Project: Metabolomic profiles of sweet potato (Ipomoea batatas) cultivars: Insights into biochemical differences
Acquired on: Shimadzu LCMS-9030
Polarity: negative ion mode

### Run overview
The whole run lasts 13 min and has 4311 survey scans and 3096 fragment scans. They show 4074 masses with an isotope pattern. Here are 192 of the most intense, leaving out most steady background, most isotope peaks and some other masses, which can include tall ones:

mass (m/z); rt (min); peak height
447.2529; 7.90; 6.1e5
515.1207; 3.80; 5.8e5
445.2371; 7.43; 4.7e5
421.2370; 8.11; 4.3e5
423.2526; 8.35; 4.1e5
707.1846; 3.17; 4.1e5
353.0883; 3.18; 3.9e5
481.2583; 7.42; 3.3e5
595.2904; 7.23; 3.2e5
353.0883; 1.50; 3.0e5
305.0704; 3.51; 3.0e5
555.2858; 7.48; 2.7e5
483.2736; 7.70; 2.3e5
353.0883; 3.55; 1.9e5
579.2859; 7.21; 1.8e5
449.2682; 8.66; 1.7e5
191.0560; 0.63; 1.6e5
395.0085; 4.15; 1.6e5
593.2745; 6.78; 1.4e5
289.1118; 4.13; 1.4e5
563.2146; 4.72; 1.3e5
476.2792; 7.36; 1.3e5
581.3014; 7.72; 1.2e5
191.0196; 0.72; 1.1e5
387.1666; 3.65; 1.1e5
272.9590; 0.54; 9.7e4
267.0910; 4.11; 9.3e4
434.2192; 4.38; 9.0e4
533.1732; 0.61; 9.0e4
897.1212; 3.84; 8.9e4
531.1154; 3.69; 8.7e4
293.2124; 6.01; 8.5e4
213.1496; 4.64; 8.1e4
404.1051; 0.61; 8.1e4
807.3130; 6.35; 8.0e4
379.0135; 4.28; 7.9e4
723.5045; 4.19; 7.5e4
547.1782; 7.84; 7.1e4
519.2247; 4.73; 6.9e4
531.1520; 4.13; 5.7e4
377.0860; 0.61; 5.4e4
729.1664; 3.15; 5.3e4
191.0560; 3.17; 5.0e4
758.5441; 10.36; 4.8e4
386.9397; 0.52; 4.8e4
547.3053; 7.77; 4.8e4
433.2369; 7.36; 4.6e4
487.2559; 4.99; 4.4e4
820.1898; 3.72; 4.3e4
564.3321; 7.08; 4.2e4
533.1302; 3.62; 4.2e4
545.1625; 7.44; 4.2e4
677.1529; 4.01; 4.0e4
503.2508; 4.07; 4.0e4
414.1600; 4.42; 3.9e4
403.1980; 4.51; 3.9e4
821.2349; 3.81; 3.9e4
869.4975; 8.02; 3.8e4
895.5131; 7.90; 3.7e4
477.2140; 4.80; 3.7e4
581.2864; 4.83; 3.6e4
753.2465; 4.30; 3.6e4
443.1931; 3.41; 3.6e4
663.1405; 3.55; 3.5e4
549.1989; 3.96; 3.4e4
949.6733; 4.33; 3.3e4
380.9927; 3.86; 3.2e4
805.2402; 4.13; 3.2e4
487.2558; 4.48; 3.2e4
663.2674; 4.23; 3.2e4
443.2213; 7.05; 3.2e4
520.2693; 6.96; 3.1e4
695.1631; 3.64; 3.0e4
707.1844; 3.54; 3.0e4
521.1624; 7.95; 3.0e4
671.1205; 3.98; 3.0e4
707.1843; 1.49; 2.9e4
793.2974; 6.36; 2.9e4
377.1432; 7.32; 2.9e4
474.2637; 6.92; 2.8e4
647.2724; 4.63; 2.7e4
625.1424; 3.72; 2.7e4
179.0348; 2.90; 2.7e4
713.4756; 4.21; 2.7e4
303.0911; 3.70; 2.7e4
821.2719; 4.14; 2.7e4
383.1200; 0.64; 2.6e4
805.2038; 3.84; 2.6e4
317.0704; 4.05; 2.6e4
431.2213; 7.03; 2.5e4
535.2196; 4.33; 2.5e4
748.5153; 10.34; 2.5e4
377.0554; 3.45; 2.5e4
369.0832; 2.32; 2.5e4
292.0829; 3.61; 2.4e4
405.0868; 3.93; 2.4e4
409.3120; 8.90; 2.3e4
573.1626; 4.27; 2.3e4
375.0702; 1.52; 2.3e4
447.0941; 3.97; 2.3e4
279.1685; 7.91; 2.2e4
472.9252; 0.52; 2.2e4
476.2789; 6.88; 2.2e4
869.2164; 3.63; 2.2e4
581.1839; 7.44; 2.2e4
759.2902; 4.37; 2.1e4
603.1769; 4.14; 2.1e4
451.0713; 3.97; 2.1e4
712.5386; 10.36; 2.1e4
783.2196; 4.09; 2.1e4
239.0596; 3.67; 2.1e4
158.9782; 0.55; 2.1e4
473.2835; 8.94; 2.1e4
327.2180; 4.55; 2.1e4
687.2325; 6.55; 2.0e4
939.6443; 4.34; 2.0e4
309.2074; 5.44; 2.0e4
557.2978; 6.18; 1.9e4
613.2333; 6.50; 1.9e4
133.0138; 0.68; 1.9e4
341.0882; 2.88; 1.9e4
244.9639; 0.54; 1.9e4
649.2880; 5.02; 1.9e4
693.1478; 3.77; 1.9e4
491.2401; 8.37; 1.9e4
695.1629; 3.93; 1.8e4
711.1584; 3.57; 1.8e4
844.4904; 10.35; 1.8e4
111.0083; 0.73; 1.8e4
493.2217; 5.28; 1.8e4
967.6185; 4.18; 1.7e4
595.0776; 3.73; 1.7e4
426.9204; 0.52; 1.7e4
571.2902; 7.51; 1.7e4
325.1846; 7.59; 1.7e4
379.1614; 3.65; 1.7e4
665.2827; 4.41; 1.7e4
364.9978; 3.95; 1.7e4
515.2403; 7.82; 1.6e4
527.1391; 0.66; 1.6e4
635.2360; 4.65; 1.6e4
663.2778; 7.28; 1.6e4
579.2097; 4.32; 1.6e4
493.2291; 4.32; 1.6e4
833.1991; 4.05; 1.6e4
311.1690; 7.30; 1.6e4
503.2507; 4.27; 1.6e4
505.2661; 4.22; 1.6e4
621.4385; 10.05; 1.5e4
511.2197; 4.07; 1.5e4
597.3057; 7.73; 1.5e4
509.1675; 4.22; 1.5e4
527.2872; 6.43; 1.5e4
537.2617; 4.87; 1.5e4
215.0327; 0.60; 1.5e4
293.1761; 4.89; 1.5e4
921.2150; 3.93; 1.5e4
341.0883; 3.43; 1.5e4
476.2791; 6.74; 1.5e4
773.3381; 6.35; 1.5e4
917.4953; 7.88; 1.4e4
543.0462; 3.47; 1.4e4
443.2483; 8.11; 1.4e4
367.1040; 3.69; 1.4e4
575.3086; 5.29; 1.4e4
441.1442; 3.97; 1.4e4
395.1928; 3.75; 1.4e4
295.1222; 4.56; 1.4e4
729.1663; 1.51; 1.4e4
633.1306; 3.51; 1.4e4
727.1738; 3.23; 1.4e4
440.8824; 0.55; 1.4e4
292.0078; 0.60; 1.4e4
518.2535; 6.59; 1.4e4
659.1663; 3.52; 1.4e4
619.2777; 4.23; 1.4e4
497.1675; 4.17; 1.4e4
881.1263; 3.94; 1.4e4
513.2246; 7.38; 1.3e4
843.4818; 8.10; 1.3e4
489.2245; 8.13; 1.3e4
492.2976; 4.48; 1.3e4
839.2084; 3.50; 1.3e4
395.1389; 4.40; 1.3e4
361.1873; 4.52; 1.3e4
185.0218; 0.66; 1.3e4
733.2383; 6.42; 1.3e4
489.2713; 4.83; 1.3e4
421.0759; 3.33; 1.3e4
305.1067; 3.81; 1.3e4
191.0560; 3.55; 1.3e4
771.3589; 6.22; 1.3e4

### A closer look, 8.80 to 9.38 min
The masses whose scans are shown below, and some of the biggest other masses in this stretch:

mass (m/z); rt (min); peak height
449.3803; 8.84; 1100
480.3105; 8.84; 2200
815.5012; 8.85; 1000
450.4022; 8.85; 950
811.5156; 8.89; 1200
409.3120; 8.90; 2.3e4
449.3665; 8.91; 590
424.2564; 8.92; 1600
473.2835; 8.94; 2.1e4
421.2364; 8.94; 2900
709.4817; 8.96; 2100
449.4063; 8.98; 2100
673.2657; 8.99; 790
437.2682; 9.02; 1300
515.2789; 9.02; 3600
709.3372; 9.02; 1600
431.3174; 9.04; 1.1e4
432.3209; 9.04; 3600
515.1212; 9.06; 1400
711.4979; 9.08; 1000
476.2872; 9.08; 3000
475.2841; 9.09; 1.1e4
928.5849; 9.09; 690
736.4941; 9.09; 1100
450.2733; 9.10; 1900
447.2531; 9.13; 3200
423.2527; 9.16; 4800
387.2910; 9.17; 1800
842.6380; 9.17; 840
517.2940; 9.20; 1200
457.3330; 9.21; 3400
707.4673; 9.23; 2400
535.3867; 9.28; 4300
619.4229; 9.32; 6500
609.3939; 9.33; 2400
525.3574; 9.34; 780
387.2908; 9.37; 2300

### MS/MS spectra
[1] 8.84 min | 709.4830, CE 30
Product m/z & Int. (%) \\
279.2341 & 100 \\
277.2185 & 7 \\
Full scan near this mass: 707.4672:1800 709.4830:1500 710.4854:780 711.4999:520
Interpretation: Composition C40H70O8P-; not identified further. This scan alone may not settle the call.

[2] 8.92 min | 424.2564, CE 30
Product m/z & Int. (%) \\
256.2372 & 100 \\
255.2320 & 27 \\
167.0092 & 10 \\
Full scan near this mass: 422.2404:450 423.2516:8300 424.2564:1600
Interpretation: Composition C20H40O7P-; not identified further. What was isolated is the M+1 isotope of that ion.

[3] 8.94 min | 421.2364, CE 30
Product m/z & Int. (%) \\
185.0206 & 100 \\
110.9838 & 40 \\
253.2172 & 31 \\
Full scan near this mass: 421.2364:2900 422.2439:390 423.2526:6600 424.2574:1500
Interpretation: Ion formula probably C20H38O7P-. This scan alone may not settle the call.

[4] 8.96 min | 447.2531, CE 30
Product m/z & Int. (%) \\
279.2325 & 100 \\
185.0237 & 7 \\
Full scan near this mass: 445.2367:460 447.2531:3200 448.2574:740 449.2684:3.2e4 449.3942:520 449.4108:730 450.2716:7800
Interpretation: Tentatively CCCCCC=CCC=CCCCCCCCC(=O)OCC(O)COP(=O)(O)OC or a related isomer (C22H41O7P, [M-H]-). Confidence 0.56.
Peak formulas, by exact mass: 279.2325: C18H31O2- (loss of C4H9O5P)

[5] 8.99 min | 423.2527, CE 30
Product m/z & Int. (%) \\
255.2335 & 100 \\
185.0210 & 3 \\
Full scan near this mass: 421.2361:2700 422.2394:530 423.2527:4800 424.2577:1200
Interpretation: C20H40O7P-; most likely C20H41O7P as [M-H]-. No structure assigned. Confidence 0.97. Class: Glycerophospholipids.
Chance of each structure for C20H41O7P [M-H]-: CCCCCCCCCCCCCCCC(=O)OCC(O)COP(=O)(O)OC 0.46; CCCCCCCCCCCCCCCC(=O)OC(CO)COP(=O)(O)OC (in silico) 0.04; other 0.50
Peak formulas, by exact mass: 255.2335: C16H31O2- (loss of C4H9O5P)

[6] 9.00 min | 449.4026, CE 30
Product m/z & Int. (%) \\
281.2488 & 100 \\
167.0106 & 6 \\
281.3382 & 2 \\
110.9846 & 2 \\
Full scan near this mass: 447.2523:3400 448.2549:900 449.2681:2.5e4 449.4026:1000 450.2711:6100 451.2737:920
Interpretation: Formula candidates: C29H53O3- 0.35. The spectrum may be mixed.

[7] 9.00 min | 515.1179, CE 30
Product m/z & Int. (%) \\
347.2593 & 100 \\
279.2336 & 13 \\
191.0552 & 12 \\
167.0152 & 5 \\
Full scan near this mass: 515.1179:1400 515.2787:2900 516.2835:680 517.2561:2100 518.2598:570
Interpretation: Composition C25H23O12-; not identified further. This scan alone may not settle the call. Much of the strong signal is not assigned to this ion. The spectrum may be mixed.

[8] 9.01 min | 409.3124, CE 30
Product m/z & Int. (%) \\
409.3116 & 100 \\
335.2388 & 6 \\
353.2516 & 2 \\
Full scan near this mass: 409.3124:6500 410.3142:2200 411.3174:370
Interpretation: C28H41O2-; most likely C28H42O2 as [M-H]-. No structure assigned. Confidence 0.85.
Peak formulas, by exact mass: 335.2388: C24H31O- (loss of C4H10O); 409.3116: C28H41O2- precursor

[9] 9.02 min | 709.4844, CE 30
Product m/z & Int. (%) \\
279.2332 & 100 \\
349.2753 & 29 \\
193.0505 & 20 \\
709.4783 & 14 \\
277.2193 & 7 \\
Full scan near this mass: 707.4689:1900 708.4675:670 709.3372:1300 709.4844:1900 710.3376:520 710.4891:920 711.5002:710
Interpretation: C40H70O8P-; most likely C40H71O8P as [M-H]-. No structure assigned. Confidence 0.88. Class: Glycerophospholipids.
Peak formulas, by exact mass: 193.0505: C10H9O4-; 279.2332: C18H31O2-; 349.2753: C22H37O3-; 709.4783: C40H70O8P- precursor

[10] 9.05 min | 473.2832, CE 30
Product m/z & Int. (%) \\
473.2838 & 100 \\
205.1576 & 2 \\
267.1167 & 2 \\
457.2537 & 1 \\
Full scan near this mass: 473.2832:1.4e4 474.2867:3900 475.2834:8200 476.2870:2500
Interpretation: Composition C28H42O4P-; not identified further. This scan alone may not settle the call.

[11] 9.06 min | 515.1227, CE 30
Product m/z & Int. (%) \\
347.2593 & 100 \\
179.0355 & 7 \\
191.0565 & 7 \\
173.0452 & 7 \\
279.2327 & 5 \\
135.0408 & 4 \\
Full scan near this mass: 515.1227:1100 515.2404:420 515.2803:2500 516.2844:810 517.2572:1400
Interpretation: Composition C25H23O12-; not identified further. Much of the strong signal is not assigned to this ion. The spectrum may be mixed.

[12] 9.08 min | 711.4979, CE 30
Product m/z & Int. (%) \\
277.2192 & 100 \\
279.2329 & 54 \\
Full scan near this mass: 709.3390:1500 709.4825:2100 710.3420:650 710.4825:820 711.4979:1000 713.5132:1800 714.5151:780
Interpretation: Composition C40H72O8P-; not identified further. This scan alone may not settle the call.

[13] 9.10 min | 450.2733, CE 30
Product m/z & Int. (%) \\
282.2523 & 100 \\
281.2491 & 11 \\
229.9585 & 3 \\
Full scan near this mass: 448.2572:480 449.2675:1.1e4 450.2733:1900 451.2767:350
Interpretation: Composition C22H42O7P-; not identified further. What was isolated is the M+1 isotope of that ion.

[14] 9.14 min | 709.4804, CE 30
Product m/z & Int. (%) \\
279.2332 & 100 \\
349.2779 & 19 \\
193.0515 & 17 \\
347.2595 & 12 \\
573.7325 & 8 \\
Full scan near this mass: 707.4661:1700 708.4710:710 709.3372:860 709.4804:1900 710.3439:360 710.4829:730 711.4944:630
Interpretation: Ion formula probably C40H70O8P-. Confidence 0.54.
Chance of each structure for C40H71O8P [M-H]-: CCCCC=CCC=CCCCCCCCC(=O)OCC(COP(=O)(O)OCC)OC(=O)CCCCCCCC=CCC=CCCCCC 0.20; other 0.80
Peak formulas, by exact mass: 279.2332: C18H31O2-; 347.2595: C22H35O3-

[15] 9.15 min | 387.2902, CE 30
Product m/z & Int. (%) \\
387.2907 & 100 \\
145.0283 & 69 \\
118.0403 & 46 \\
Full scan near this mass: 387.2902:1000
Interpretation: Composition C25H39O3-; not identified further. This scan alone may not settle the call.

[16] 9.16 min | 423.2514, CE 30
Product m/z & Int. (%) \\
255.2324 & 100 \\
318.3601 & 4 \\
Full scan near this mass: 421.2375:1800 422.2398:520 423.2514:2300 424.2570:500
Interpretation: Ion formula probably C20H40O7P-. This scan alone may not settle the call. Confidence 0.85.
Chance of each structure for C20H41O7P [M-H]-: CCCCCCCCCCCCCCCC(=O)OCC(O)COP(=O)(O)OC 0.26; (2-methoxy-3-phosphonooxypropyl) hexadecanoate, CCCCCCCCCCCCCCCC(=O)OCC(COP(=O)(O)O)OC 0.05; (4-hexadecanoyloxy-4,4-dihydroxybutyl)phosphonic acid, CCCCCCCCCCCCCCCC(=O)OC(O)(O)CCCP(=O)(O)O 0.04; other 0.65
Peak formulas, by exact mass: 255.2324: C16H31O2- (loss of C4H9O5P)

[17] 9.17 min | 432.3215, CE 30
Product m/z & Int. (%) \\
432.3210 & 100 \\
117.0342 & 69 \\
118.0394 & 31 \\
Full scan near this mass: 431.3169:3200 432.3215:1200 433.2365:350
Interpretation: C27H43O4-; most likely C27H44O4 as [M-H]-. No structure assigned. What was isolated is the M+1 isotope of that ion. Confidence 0.91.

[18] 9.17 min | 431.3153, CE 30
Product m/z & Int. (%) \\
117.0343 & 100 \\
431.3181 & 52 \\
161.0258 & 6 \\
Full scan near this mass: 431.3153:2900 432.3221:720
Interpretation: C27H43O4-; most likely C27H44O4 as [M-H]-. No structure assigned. Confidence 0.99.
Peak formulas, by exact mass: 117.0343: C8H5O-; 431.3181: C27H43O4- precursor

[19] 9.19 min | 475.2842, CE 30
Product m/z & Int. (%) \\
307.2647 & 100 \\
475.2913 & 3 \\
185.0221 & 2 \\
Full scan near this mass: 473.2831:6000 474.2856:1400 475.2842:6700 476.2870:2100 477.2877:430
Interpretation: C24H44O7P-; most likely C24H45O7P as [M-H]-. No structure assigned. This scan alone may not settle the call. Confidence 0.78.
Chance of each structure for C24H45O7P [M-H]-: CCCCCC=CCC=CCCCCCCCCCC(=O)OCC(O)COP(=O)(O)OC (in silico) 0.10; other 0.90
Peak formulas, by exact mass: 307.2647: C20H35O2- (loss of C4H9O5P)

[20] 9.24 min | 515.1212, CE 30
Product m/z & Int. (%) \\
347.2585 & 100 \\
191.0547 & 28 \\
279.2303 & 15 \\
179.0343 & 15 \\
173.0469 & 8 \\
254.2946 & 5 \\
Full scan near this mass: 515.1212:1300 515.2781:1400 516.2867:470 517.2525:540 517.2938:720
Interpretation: Composition C25H23O12-; not identified further. This scan alone may not settle the call. Much of the strong signal is not assigned to this ion. The spectrum may be mixed.

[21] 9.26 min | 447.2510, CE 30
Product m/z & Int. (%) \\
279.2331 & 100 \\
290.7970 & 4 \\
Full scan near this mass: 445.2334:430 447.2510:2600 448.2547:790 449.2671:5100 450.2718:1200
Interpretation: Ion formula probably C22H40O7P-. May be an in-source fragment. Confidence 0.78.
Peak formulas, by exact mass: 279.2331: C18H31O2- (loss of C4H9O5P)

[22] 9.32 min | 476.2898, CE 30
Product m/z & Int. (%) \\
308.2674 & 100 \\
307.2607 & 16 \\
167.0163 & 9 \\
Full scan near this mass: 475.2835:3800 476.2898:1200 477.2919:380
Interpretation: Ion formula probably C24H44O7P-. What was isolated is the M+1 isotope of that ion.

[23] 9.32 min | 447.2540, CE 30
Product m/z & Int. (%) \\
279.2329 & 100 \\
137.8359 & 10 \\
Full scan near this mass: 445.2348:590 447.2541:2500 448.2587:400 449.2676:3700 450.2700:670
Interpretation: Tentatively CCCCCC=CCC=CCCCCCCCC(=O)OCC(O)COP(=O)(O)OC or a related isomer (C22H41O7P, [M-H]-). Confidence 0.51. Class: Glycerophospholipids. This scan alone may not settle the call.
Peak formulas, by exact mass: 279.2329: C18H31O2- (loss of C4H9O5P)

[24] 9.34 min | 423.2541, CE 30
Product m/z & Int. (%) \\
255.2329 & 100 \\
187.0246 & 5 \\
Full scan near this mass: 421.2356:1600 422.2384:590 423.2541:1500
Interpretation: Ion formula probably C20H40O7P-. This scan alone may not settle the call. Confidence 0.85.
Chance of each structure for C20H41O7P [M-H]-: CCCCCCCCCCCCCCCC(=O)OCC(O)COP(=O)(O)OC 0.26; (2-methoxy-3-phosphonooxypropyl) hexadecanoate, CCCCCCCCCCCCCCCC(=O)OCC(COP(=O)(O)O)OC 0.05; (4-hexadecanoyloxy-4,4-dihydroxybutyl)phosphonic acid, CCCCCCCCCCCCCCCC(=O)OC(O)(O)CCCP(=O)(O)O 0.04; other 0.65
Peak formulas, by exact mass: 255.2329: C16H31O2- (loss of C4H9O5P)

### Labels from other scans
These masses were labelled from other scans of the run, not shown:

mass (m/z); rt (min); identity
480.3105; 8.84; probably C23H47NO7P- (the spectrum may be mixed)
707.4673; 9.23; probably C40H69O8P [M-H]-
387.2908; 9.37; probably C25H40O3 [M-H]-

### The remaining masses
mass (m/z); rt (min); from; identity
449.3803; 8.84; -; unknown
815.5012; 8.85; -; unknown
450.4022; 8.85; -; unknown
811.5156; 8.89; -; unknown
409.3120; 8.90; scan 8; probably C28H42O2 [M-H]-
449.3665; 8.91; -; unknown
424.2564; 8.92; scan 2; perhaps an isotope peak of C20H40O7P-
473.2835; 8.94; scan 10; probably C28H42O4P-
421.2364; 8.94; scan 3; tentatively C20H38O7P-
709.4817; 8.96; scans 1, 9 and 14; probably C40H71O8P [M-H]-
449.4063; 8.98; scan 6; unknown
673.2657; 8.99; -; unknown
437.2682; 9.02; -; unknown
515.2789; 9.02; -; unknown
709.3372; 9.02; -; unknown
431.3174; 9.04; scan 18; probably C27H44O4 [M-H]-
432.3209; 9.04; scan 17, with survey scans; probably an isotope peak of 431.3174
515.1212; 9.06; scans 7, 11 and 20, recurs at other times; probably C25H23O12- (the spectrum may be mixed) (perhaps background, or a peak's tail)
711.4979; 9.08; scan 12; probably C40H72O8P-
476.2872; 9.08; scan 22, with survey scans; probably an isotope peak of 475.2841
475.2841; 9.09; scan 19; probably C24H45O7P [M-H]-
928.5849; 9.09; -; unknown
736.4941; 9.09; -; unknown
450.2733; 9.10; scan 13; perhaps an isotope peak of C22H42O7P-
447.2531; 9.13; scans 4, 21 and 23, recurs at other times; tentatively CCCCCC=CCC=CCCCCCCCC(=O)OCC(O)COP(=O)(O)OC or an isomer, C22H41O7P [M-H]- (perhaps background, or a peak's tail)
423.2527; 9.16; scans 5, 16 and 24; probably C20H41O7P [M-H]-
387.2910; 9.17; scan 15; probably C25H39O3-
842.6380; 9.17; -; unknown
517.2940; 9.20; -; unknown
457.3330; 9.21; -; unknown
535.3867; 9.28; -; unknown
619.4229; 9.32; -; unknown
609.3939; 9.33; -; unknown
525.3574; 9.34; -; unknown